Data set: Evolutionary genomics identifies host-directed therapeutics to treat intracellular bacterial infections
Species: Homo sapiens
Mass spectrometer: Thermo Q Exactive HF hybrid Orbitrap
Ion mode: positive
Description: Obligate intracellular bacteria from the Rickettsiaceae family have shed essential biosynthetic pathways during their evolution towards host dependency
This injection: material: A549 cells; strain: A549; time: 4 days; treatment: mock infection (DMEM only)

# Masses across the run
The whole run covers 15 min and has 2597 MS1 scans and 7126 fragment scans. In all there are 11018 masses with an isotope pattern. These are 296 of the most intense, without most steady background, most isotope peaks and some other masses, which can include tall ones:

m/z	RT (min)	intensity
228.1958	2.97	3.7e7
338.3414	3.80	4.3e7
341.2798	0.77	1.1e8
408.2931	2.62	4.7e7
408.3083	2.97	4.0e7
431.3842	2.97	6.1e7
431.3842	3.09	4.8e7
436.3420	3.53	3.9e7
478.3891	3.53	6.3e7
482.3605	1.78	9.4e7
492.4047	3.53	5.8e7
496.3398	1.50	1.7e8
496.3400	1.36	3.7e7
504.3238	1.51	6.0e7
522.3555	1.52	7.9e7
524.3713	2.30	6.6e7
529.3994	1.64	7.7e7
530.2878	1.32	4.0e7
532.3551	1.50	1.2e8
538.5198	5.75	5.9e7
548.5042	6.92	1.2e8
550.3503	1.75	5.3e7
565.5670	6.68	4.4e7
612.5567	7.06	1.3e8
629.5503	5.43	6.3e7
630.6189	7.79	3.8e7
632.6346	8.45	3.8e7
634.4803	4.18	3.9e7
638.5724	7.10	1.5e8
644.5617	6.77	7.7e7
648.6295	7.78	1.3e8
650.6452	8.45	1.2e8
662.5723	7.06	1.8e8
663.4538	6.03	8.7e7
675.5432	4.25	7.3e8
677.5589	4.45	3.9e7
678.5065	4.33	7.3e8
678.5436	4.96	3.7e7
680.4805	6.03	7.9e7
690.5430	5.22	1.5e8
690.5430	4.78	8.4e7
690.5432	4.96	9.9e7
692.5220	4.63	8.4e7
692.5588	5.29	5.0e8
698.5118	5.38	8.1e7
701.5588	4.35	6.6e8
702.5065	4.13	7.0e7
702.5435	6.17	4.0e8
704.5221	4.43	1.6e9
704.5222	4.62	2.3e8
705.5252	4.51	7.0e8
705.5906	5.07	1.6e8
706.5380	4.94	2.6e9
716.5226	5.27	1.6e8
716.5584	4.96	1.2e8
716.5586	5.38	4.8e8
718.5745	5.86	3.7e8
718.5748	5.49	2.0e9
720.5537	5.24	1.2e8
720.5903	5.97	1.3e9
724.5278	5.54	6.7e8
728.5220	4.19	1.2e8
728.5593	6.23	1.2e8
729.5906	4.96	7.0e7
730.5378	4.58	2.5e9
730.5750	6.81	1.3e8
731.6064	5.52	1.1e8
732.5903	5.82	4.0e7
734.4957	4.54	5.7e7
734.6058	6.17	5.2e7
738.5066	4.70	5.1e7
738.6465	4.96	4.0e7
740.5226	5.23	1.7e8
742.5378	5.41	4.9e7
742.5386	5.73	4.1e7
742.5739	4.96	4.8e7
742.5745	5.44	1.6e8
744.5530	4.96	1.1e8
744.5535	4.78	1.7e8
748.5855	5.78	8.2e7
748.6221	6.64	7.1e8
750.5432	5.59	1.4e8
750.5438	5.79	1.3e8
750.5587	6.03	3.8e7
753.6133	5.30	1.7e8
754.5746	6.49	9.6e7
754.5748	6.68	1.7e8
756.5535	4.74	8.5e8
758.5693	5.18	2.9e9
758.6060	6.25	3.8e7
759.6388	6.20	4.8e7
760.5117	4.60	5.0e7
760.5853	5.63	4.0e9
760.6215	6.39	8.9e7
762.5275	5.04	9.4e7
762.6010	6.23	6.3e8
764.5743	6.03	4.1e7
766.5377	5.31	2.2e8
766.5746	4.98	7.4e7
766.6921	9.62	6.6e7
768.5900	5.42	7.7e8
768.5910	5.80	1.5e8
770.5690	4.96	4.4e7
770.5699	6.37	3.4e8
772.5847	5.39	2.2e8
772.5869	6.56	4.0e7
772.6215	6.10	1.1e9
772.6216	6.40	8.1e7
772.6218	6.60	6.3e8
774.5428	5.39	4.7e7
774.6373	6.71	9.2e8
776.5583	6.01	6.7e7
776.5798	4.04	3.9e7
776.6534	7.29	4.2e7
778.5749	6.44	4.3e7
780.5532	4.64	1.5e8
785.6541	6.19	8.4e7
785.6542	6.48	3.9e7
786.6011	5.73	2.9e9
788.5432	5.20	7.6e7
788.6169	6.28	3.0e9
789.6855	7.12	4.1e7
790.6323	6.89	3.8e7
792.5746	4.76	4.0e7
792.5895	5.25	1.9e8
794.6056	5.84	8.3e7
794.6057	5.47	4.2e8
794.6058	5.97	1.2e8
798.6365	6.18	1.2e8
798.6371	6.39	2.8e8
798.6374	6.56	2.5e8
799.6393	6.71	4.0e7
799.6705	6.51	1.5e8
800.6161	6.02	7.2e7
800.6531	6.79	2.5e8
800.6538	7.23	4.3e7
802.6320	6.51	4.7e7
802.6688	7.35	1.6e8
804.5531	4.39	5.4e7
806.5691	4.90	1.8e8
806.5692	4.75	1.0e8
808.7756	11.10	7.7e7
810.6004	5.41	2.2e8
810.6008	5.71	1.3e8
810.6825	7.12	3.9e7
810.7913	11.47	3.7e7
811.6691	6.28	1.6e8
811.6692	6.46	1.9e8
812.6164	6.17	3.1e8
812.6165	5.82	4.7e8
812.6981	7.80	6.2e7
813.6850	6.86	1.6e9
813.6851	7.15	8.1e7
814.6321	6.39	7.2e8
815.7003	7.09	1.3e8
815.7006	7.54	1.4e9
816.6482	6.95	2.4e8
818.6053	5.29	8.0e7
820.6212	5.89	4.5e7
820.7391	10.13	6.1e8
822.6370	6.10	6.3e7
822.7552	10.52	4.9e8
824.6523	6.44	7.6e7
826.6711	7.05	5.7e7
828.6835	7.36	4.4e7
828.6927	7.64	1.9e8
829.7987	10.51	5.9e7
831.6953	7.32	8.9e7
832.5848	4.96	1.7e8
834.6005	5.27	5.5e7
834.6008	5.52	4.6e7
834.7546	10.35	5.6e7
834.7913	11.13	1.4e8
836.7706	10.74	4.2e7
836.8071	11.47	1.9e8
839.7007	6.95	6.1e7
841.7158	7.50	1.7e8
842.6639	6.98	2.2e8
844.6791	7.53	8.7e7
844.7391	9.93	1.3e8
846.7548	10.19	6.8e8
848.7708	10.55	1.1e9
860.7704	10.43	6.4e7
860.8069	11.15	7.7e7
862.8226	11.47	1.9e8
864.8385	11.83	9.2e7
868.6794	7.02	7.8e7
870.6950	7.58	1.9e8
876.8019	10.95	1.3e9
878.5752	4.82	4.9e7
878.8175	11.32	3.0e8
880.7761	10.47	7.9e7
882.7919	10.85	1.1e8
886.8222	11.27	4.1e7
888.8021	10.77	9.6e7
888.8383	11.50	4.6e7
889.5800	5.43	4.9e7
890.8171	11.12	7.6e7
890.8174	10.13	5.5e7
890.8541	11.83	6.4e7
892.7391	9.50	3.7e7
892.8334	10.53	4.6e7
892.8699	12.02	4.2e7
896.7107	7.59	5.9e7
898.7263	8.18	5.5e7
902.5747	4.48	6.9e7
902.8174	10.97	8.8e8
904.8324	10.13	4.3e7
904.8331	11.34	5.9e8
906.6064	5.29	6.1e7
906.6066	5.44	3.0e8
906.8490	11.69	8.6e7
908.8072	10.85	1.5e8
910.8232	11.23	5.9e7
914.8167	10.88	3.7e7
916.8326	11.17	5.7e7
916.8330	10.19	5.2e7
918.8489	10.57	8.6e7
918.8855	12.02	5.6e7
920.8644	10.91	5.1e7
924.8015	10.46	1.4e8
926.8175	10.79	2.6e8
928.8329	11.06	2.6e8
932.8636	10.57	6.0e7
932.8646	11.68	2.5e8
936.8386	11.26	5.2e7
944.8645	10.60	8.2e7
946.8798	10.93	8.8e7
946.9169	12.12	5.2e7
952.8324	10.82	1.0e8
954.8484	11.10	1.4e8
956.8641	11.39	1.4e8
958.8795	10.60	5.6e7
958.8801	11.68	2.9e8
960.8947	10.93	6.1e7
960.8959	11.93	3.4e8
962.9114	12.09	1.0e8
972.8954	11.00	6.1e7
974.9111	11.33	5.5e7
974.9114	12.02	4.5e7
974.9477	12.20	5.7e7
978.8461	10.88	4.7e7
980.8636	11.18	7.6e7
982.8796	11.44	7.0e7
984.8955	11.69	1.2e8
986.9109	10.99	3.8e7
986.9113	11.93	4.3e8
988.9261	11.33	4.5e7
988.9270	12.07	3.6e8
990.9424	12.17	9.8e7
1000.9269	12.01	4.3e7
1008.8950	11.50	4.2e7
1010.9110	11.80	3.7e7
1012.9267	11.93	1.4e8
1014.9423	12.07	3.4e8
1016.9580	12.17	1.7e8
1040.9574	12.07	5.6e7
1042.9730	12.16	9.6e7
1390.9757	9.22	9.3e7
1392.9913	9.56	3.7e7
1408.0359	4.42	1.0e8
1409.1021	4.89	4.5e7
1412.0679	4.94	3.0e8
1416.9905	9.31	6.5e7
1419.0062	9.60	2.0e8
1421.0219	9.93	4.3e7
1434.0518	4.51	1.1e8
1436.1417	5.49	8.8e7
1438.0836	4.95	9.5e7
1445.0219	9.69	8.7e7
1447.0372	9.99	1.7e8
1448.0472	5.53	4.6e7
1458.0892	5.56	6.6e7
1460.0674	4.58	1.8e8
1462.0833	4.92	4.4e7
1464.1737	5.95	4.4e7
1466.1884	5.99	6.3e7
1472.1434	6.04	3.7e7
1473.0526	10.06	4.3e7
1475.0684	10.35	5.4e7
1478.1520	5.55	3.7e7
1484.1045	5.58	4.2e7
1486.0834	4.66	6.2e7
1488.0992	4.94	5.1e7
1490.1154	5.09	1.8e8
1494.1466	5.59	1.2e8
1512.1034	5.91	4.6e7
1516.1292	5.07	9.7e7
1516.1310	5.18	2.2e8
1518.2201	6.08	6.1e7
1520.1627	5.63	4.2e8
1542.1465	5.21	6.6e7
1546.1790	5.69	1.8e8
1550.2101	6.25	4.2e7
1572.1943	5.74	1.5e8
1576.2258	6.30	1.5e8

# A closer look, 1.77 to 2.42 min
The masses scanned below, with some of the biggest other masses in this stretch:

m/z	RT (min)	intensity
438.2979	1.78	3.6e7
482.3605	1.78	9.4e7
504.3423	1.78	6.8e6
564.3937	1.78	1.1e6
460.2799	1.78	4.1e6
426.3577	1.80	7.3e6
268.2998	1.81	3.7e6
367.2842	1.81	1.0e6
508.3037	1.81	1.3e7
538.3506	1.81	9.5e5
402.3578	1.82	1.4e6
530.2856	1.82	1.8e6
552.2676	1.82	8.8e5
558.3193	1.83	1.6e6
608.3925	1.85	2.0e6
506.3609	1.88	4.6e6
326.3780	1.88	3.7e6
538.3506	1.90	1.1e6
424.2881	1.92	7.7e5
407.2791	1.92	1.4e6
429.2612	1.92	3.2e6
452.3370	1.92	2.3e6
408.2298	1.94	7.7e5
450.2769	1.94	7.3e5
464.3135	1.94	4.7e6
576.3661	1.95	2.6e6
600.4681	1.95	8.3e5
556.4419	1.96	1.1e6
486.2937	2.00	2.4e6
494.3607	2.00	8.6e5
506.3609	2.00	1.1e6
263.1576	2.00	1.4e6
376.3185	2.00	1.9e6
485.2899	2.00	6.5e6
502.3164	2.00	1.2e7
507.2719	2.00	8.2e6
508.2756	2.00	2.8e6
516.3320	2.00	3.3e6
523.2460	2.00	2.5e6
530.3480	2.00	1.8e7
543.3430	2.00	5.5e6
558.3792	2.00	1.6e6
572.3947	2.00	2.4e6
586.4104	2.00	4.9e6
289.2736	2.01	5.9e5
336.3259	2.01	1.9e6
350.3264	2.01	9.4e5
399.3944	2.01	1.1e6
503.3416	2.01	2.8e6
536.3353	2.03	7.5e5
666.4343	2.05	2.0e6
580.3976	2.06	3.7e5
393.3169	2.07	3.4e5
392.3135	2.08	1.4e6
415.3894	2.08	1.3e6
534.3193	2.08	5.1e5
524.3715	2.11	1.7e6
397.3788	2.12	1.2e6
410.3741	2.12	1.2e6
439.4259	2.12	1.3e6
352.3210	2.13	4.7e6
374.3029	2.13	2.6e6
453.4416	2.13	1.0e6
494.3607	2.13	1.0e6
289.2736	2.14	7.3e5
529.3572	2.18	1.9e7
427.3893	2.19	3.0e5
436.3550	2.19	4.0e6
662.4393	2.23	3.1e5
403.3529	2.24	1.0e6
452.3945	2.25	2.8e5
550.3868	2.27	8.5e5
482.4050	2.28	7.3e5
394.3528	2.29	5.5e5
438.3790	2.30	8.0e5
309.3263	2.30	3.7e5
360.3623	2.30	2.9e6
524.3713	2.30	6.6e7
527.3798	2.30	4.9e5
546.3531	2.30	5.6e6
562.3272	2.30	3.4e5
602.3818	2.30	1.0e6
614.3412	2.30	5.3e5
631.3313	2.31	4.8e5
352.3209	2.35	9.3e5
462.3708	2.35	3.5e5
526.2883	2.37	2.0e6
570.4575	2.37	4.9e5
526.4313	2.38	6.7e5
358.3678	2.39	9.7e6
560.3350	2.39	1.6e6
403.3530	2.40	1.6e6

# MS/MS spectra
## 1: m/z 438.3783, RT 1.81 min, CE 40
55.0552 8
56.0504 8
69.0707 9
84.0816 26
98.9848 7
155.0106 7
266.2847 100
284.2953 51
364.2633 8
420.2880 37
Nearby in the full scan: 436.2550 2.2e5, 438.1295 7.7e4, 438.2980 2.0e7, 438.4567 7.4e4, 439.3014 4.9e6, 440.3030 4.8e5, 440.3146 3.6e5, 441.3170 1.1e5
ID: Composition C23H52NO6+; not identified further. This scan alone may not settle the call. Much of the strong signal is not assigned to this ion. The spectrum may be mixed.

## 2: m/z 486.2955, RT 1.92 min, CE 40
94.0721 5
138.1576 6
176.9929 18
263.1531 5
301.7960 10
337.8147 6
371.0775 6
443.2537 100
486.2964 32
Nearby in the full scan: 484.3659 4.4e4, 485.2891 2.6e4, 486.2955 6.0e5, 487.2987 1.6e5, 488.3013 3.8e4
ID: Composition C23H46NNaO6P+; not identified further. This scan alone may not settle the call.

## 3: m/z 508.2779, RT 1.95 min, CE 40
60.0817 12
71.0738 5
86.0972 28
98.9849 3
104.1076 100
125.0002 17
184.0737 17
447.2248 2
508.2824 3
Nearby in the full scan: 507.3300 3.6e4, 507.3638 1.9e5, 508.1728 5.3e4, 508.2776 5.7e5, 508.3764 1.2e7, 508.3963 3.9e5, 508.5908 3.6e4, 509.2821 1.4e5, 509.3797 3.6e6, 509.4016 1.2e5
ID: Ranked ion formulas (unconfirmed): C27H39N3NaO5+, score 0.52. If right, neutral C27H39N3O5, [M+Na]+. Assuming C27H39N3NaO5+: peaks explained: 104.1076 C5H14NO+, 86.0972 C5H12N+. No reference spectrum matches. The spectrum may be mixed.

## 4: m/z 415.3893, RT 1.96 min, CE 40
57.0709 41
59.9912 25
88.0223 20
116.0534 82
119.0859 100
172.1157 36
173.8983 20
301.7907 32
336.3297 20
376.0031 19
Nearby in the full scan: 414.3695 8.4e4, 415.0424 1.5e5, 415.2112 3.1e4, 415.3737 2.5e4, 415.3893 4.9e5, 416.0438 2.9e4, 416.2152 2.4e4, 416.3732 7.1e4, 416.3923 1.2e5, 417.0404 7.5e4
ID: Tentative composition C24H51N2O3+. This ion alone may not settle the call. Much of the strong signal is not assigned to this ion.

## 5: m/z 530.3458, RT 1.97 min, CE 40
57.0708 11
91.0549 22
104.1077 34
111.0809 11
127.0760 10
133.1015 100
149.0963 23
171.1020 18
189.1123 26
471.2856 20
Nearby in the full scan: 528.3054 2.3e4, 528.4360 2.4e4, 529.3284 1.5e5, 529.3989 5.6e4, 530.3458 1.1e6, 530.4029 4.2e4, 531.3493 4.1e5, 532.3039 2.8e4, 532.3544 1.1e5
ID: Assigned product ions: 149.0963 C10H13O+, 133.1015 C10H13+. Composition C31H48NO6+; not identified further. Class: Benzene and substituted derivatives.

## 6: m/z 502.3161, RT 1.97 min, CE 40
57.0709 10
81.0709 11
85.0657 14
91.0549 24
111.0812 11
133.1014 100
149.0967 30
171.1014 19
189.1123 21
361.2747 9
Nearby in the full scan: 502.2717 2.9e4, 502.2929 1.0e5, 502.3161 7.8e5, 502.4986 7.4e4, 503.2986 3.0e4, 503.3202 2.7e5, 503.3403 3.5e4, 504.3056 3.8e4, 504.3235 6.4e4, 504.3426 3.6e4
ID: Fragments: 149.0967 C10H13O+, 133.1014 C10H13+, 111.0812 C7H11O+, 91.0549 C7H7+, 85.0657 C5H9O+, 81.0709 C6H9+. [M+NH4]+ of C29H40O6, probably CCCc1ccc(C2OC(C(O)CO)C3OC(c4ccc(CCC)cc4)OC(CCC)C3O2)cc1. Class: Benzene and substituted derivatives.
Structure candidates for C29H40O6 [M+NH4]+, most likely first:
CCCc1ccc(C2OC(C(O)CO)C3OC(c4ccc(CCC)cc4)OC(CCC)C3O2)cc1: 79%
other: 21%

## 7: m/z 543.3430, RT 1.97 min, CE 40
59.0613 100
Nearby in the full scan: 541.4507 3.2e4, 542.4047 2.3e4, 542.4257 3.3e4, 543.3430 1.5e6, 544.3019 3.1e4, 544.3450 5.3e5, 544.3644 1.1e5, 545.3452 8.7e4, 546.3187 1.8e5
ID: Composition C31H47N2O6+; not identified further. This ion alone may not settle the call.

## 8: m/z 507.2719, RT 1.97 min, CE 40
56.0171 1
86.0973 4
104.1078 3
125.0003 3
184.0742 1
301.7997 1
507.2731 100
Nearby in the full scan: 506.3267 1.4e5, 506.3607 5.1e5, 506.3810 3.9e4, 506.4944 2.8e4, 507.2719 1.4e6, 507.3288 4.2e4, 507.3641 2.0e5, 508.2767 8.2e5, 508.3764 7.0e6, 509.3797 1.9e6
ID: Elutes with scan 6, and the two masses fit one molecule, C29H40O6, as [M+NH4]+ there and [M+Na]+ here. Going by this scan only: Fragments with one fitting formula: 104.1078 C5H14NO+, 86.0973 C5H12N+. Possible markers: 104.1078 (choline). No confident formula. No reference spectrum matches.

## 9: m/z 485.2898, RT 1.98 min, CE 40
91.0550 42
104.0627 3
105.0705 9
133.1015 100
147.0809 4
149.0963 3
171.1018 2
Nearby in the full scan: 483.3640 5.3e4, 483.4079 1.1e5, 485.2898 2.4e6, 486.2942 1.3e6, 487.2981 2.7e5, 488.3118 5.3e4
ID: Comes out with scan 6, and the two masses fit one molecule, C29H40O6, as [M+NH4]+ there and [M+H]+ here. [M+H]+ of C29H40O6; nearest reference c1cc(C2OC(C(O)CO)C3OC(c4ccc(CCC)cc4)OC(CCC)C3O2)ccc1CCC, or a close isomer.

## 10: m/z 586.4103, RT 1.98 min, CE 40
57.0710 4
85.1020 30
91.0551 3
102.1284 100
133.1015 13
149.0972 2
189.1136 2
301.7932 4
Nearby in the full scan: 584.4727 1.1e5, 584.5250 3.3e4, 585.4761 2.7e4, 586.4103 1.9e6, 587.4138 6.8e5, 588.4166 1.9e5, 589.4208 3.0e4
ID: Fragments with one fitting formula: 133.1015 C10H13+, 102.1284 C6H16N+, 85.1020 C6H13+. Ranked ion formulas (unconfirmed): C35H56NO6+, score 0.88. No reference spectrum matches.

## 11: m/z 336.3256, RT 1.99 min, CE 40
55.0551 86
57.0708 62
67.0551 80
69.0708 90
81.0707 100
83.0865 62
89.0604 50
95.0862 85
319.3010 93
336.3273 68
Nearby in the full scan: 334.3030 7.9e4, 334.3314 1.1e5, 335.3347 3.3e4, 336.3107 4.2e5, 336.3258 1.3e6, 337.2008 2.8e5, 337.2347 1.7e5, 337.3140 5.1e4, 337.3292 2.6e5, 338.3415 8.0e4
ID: Composition C22H42NO+; not identified further.

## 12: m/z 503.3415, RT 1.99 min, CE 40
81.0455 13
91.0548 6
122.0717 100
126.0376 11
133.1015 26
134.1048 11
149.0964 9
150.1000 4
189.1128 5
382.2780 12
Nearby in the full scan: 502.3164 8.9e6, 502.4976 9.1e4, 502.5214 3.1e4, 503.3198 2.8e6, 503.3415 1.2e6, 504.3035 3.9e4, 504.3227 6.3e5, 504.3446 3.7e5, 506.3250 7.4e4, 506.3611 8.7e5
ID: Likely formula C28H47N4O2S ([M]+, ion C28H47N4O2S+). Class: Diazines.
Structure candidates for C28H47N4O2S [M]+, most likely first:
CCCCCCCCCCCCCCCC(=O)OCCc1sc[n+](Cc2cnc(C)nc2N)c1C (in silico): 12%
CCCCCCCCCCCCCCCC(=O)Nc1nc(C)ncc1C[n+]1csc(CCO)c1C (in silico): 5%
other: 83%

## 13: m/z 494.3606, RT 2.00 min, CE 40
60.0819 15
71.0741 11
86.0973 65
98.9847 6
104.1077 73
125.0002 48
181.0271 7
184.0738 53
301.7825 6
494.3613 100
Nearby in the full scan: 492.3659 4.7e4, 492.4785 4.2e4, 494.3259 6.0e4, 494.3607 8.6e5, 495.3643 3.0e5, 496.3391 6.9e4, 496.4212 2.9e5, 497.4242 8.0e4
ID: Lipid LPC O-17:1 (C25H52NO6P, [M+H]+); chains and positions are not fixed.

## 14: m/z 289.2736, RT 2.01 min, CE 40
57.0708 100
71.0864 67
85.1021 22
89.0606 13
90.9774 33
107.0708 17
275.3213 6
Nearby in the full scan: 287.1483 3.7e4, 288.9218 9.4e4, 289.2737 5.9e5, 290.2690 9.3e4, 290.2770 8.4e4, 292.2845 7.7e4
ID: Likely formula C17H36O3 ([M+H]+, ion C17H37O3+).
Structure candidates for C17H36O3 [M+H]+, most likely first:
2-(2-tridecoxyethoxy)ethanol, CCCCCCCCCCCCCOCCOCCO: 27%
other: 73%

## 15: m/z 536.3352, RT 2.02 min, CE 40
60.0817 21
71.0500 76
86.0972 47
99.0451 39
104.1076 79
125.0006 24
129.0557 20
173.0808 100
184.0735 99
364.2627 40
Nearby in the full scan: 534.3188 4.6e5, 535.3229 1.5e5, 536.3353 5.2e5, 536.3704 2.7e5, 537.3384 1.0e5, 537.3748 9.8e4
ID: Composition C26H51NO8P+; not identified further. Class: Glycerophospholipids.

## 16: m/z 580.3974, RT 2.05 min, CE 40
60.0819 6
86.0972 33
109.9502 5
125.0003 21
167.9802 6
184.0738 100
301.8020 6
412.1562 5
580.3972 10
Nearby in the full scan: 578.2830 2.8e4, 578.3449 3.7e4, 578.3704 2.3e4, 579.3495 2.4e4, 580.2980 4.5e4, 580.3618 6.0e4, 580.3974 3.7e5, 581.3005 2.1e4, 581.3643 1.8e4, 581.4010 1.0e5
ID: Composition C29H59NO8P+; not identified further.

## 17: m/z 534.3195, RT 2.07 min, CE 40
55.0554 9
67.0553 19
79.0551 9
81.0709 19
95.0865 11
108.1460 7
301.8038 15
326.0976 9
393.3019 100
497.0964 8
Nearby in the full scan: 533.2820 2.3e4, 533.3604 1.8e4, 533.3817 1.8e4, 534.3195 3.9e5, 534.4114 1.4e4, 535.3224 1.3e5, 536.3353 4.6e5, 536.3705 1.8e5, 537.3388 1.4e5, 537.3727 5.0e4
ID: Composition C26H49NO8P+; not identified further.

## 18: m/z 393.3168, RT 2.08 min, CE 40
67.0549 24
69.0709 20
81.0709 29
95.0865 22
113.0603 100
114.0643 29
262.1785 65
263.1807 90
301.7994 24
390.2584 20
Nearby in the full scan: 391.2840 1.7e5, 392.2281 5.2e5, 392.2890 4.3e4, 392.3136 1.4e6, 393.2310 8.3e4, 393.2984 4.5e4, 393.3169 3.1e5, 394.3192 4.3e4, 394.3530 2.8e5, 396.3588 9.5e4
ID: Fragments with one fitting formula: 113.0603 C6H9O2+, 95.0865 C7H11+, 81.0709 C6H9+, 67.0549 C5H7+. No confident formula. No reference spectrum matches.

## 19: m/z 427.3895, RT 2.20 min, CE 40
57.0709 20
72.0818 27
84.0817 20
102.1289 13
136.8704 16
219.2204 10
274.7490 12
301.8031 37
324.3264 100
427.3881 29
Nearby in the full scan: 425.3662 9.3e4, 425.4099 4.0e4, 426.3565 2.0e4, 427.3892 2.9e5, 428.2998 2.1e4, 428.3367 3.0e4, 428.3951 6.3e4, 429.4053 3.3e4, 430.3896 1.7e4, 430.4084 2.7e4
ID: Fragment formulas: 72.0818 C4H10N+, 57.0709 C4H9+. Tentative composition C25H51N2O3+.

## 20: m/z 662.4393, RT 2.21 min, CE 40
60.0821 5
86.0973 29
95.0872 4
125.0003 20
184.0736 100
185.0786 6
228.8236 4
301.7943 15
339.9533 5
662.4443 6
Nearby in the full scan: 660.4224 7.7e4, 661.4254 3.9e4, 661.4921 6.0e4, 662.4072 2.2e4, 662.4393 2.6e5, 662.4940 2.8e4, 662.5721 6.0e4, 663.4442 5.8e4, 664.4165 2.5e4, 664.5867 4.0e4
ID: Assigned ions: 184.0736 C5H15NO4P+, 86.0973 C5H12N+. Likely the lipid PS O-28:2 (C34H64NO9P, [M+H]+).

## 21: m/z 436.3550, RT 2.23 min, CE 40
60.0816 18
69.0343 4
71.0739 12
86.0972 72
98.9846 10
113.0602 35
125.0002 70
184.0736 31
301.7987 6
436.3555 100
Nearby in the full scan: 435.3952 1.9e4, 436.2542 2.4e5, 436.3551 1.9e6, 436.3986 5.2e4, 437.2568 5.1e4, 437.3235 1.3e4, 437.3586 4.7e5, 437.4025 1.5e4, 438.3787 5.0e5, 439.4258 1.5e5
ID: [M+H]+ of C23H50NO4P; a weak lead is 2-[hydroxy(octadecoxy)phosphoryl]oxyethyl-trimethylazanium, CCCCCCCCCCCCCCCCCCOP(=O)([O-])OCC[N+](C)(C)C or something close to it. Class: Organonitrogen compounds.

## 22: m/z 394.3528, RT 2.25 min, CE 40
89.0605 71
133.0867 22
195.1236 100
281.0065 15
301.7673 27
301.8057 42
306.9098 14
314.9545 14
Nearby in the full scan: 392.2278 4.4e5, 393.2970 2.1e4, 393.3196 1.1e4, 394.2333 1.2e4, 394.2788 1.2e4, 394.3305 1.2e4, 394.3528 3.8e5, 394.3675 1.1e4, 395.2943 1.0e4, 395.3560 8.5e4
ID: Likely formula C21H44O5 ([M+NH4]+, ion C21H48NO5+).
Structure candidates for C21H44O5 [M+NH4]+, most likely first:
2-[2-[2-(2-tridecoxyethoxy)ethoxy]ethoxy]ethanol, CCCCCCCCCCCCCOCCOCCOCCOCCO: 14%
other: 86%

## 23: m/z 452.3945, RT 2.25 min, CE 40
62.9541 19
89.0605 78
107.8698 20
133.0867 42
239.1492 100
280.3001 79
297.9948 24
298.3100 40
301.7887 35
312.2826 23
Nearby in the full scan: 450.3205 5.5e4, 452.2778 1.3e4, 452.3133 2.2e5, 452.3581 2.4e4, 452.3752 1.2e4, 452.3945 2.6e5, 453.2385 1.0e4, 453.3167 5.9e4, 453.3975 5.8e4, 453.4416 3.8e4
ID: Tentative composition C24H54NO6+. The spectrum may be mixed.

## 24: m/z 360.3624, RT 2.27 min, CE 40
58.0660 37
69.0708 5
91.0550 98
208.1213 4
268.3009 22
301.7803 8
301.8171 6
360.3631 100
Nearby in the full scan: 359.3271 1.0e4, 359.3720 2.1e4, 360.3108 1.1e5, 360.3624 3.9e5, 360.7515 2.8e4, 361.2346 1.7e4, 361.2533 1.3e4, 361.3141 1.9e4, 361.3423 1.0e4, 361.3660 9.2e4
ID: Composition C25H46N+; not identified further.

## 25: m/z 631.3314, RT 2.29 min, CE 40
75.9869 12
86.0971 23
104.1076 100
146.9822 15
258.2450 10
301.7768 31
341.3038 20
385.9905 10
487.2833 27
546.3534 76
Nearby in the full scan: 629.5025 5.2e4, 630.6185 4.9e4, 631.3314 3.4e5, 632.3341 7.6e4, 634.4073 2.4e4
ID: Fragments with one fitting formula: 104.1076 C5H14NO+, 86.0971 C5H12N+. Possible markers: 104.1076 (choline), 86.0971 (leucine or isoleucine immonium). No confident formula. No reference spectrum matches.

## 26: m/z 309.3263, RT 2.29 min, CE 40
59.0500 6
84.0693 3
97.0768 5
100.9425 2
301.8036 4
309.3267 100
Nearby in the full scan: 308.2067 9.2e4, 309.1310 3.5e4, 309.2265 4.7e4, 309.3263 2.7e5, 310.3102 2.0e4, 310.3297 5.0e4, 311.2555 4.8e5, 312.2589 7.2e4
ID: Tentative composition C20H41N2+.

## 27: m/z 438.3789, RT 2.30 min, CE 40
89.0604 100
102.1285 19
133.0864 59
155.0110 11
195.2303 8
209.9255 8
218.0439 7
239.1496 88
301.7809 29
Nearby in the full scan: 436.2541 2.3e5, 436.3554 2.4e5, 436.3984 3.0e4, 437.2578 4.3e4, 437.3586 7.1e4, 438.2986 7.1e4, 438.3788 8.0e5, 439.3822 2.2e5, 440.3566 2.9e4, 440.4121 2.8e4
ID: Likely formula C23H48O6 ([M+NH4]+, ion C23H52NO6+).
Structure candidates for C23H48O6 [M+NH4]+, most likely first:
2-[2-[2-[2-(2-tridecoxyethoxy)ethoxy]ethoxy]ethoxy]ethanol, CCCCCCCCCCCCCOCCOCCOCCOCCOCCO: 13%
CCCCCCCCCCCC(C)OCCOCCOCCOCCOCCO (in silico): 8%
CCCCCCCC(CCCCC)OCCOCCOCCOCCOCCO: 3%
other: 76%

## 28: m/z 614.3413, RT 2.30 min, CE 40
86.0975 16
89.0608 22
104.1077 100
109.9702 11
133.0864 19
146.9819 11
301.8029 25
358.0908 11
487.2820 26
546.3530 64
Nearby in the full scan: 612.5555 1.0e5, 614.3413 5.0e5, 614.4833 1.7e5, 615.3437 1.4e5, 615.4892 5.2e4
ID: Fragments with one fitting formula: 133.0864 C6H13O3+, 104.1077 C5H14NO+, 89.0608 C4H9O2+, 86.0975 C5H12N+. Possible markers: 133.0864 (polyethylene glycol unit), 104.1077 (choline), 89.0608 (polyethylene glycol unit). No confident formula. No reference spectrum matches.

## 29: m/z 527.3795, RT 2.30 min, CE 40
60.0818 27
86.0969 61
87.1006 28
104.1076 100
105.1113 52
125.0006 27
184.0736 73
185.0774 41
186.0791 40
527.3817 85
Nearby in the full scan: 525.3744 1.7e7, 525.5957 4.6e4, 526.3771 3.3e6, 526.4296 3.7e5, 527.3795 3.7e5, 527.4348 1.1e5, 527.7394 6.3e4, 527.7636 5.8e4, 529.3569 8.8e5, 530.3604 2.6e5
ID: Fragments with one fitting formula: 104.1076 C5H14NO+, 86.0969 C5H12N+. Possible markers: 104.1076 (choline). No confident formula. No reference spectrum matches.

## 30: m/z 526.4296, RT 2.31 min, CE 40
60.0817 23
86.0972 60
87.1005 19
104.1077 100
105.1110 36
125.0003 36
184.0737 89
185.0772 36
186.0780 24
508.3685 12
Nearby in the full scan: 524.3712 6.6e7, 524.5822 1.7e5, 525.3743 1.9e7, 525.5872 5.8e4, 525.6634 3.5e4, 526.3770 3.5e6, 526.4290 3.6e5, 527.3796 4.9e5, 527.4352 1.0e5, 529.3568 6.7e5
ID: Fragments with one fitting formula: 104.1077 C5H14NO+, 86.0972 C5H12N+, 60.0817 C3H10N+. Possible markers: 104.1077 (choline). No confident formula. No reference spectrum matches. The spectrum may be mixed.

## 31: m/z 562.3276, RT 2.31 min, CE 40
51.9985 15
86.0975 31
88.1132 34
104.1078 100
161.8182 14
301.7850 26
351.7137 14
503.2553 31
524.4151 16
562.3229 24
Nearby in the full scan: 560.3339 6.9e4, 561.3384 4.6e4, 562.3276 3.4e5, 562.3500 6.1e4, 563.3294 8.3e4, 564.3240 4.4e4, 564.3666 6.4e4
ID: A weak lead: LPC 18:0, C26H54NO7P, [M+K]+.

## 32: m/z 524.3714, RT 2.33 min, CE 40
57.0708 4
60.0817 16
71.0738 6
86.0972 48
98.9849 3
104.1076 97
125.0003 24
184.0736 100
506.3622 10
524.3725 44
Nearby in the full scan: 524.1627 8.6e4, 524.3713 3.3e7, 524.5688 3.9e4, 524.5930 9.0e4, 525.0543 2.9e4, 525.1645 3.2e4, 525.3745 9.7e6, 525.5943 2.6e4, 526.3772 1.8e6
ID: Comes out with scan 31, and the two masses fit one molecule, C26H54NO7P, as [M+K]+ there and [M+H]+ here. Fragments: 184.0736 C5H15NO4P+, 104.1076 C5H14NO+, 86.0972 C5H12N+. Lipid: LPC 18:0 (C26H54NO7P, [M+H]+). Branching and the place of the chain on the backbone are not determined.

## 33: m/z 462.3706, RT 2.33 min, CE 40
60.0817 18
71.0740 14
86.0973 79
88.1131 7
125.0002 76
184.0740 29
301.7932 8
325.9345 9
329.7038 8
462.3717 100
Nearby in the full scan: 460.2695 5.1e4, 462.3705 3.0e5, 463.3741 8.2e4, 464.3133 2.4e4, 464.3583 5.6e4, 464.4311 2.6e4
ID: Composition C25H53NO4P+; not identified further.

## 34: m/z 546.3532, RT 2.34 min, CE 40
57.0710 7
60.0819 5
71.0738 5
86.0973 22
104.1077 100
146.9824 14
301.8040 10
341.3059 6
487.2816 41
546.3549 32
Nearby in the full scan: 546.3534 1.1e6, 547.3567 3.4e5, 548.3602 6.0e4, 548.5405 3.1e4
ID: Appears at about the same time as scan 32, and together they fit one molecule, C26H54NO7P, as [M+H]+ there and [M+Na]+ here. So this ion is probably C26H54NNaO7P+.

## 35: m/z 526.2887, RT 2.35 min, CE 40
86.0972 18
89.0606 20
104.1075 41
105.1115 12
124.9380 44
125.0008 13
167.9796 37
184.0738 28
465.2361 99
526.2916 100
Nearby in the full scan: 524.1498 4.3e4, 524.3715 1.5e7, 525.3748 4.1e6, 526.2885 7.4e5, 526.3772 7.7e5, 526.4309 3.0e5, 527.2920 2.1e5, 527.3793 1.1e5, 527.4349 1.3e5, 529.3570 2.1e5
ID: Fragments with one fitting formula: 104.1075 C5H14NO+, 89.0606 C4H9O2+, 86.0972 C5H12N+. Possible markers: 104.1075 (choline), 89.0606 (polyethylene glycol unit). No confident formula. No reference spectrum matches. The spectrum may be mixed.

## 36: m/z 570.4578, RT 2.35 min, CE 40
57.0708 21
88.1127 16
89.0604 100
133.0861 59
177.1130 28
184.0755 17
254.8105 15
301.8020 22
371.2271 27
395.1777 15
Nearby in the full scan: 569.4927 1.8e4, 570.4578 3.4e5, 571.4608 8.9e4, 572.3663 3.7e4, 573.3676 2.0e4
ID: Likely formula C29H60O9 ([M+NH4]+, ion C29H64NO9+).
Structure candidates for C29H60O9 [M+NH4]+, most likely first:
CCCCCCCCCCCC(C)OCCOCCOCCOCCOCCOCCOCCOCCO: 26%
CCCCCCCCCCCCCOCCOCCOCCOCCOCCOCCOCCOCCO: 14%
CCCCCCCCCCC(CC)OCCOCCOCCOCCOCCOCCOCCOCCO (in silico): 4%
CCCCCCC(CCCCCC)OCCOCCOCCOCCOCCOCCOCCOCCO (in silico): 3%
other: 53%

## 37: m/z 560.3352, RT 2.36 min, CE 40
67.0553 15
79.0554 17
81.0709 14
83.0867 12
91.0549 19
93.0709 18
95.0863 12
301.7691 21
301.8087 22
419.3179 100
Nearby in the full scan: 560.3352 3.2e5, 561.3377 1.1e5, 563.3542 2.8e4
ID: Peaks explained: 419.3179 C26H43O4+, 93.0709 C7H9+, 91.0549 C7H7+, 79.0554 C6H7+. Composition C28H51NO8P+; not identified further.

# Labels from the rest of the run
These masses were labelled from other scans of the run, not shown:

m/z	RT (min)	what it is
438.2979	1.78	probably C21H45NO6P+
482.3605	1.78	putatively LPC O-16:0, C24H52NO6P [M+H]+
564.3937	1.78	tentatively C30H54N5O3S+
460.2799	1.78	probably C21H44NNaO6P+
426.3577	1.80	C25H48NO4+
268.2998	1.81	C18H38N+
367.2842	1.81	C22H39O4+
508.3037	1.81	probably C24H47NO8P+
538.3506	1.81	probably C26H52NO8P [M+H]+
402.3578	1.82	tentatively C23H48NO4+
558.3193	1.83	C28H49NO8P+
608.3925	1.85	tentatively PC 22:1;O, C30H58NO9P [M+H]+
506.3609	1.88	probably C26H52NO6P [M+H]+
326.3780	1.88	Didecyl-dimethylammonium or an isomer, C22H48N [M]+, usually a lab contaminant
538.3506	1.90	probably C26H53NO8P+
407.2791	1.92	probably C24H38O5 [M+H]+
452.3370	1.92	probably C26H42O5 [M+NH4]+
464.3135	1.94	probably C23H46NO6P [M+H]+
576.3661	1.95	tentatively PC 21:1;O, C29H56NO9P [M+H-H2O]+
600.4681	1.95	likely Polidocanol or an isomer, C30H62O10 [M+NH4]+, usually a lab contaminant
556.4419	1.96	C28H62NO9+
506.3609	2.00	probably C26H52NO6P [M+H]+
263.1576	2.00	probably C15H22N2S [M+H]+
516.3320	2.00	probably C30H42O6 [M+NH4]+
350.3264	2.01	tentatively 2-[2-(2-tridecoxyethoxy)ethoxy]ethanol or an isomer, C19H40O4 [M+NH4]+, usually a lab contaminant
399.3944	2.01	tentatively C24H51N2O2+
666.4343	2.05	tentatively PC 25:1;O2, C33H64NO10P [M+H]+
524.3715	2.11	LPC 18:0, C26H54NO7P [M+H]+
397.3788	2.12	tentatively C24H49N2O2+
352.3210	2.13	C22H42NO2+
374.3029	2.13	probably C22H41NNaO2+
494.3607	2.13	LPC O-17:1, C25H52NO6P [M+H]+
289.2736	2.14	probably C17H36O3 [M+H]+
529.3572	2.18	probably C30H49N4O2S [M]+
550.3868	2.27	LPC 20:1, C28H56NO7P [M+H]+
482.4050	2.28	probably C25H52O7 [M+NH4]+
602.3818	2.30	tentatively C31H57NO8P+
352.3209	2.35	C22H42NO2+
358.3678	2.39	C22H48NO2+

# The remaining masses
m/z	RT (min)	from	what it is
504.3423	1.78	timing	probably [M+Na]+ of the molecule that gives 482.3605 (putatively LPC O-16:0)
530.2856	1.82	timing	probably [M+Na]+ of the molecule that gives 508.3037 (C24H46NO8P)
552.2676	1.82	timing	probably [M+2Na-H]+ of the molecule that gives 508.3037 (C24H46NO8P)
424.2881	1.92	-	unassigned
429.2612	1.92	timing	probably [M+Na]+ of the molecule that gives 407.2791 (C24H38O5)
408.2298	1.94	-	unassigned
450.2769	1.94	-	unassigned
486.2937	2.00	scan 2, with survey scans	probably an isotope peak of 485.2899, and not the ion that its scan alone suggests
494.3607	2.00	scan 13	LPC O-17:1, C25H52NO6P [M+H]+
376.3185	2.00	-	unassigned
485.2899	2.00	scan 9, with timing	probably [M+H]+ of the molecule that gives 502.3164 (C29H40O6)
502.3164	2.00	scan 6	likely CCCc1ccc(C2OC(C(O)CO)C3OC(c4ccc(CCC)cc4)OC(CCC)C3O2)cc1, C29H40O6 [M+NH4]+
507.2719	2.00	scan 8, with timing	probably [M+Na]+ of the molecule that gives 502.3164 (C29H40O6)
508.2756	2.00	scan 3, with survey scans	probably an isotope peak of 507.2719
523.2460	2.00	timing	probably [M+K]+ of the molecule that gives 502.3164 (C29H40O6)
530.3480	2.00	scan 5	C31H48NO6+
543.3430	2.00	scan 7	probably C31H47N2O6+
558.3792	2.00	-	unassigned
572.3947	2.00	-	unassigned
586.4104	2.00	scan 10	unassigned
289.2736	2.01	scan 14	probably C17H36O3 [M+H]+
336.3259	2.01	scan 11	C22H42NO+
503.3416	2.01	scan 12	probably C28H47N4O2S [M]+
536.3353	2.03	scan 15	C26H51NO8P+
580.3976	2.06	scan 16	C29H59NO8P+
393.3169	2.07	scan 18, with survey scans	probably an isotope peak of 392.3135
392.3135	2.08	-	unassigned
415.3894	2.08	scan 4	tentatively C24H51N2O3+ (the spectrum may be mixed)
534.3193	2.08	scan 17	C26H49NO8P+
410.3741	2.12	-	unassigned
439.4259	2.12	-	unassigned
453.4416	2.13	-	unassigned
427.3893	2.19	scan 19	tentatively C25H51N2O3+
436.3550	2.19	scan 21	tentatively 2-[hydroxy(octadecoxy)phosphoryl]oxyethyl-trimethylazanium or an isomer, C23H50NO4P [M+H]+, usually a lab contaminant
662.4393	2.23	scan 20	likely PS O-28:2, C34H64NO9P [M+H]+
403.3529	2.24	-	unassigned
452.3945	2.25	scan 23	tentatively C24H54NO6+ (the spectrum may be mixed)
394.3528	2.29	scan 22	probably C21H44O5 [M+NH4]+
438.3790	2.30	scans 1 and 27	probably C23H48O6 [M+NH4]+
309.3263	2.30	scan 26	tentatively C20H41N2+
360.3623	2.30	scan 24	C25H46N+
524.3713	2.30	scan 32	LPC 18:0, C26H54NO7P [M+H]+
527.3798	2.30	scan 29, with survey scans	probably an isotope peak of 524.3713
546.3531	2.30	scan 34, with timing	probably [M+Na]+ of the molecule that gives 524.3713 (LPC 18:0)
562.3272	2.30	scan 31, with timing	probably [M+K]+ of the molecule that gives 524.3713 (LPC 18:0)
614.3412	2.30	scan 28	unassigned
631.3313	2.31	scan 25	unassigned
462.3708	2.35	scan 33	C25H53NO4P+
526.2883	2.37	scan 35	unassigned
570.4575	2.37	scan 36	probably C29H60O9 [M+NH4]+
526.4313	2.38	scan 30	unassigned
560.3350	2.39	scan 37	C28H51NO8P+
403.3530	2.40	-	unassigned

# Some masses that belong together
- At 1.78 min, 2 masses probably come from one molecule, putatively LPC O-16:0 (C24H52NO6P): 482.3605 [M+H]+ and 504.3423 [M+Na]+.
- At 1.81 min, 3 masses probably come from one molecule, C24H46NO8P: 508.3037 [M+H]+, 530.2856 [M+Na]+ and 552.2676 [M+2Na-H]+.
- At 1.92 min, 2 masses probably come from one molecule, C24H38O5: 407.2791 [M+H]+ and 429.2612 [M+Na]+.
- At 2.00 min, 4 masses probably come from one molecule, likely CCCc1ccc(C2OC(C(O)CO)C3OC(c4ccc(CCC)cc4)OC(CCC)C3O2)cc1 (C29H40O6): 502.3164 [M+NH4]+, 485.2899 [M+H]+, 507.2719 [M+Na]+ and 523.2460 [M+K]+.
- At 2.30 min, 3 masses probably come from one molecule, LPC 18:0 (C26H54NO7P): 524.3713 [M+H]+, 546.3531 [M+Na]+ and 562.3272 [M+K]+.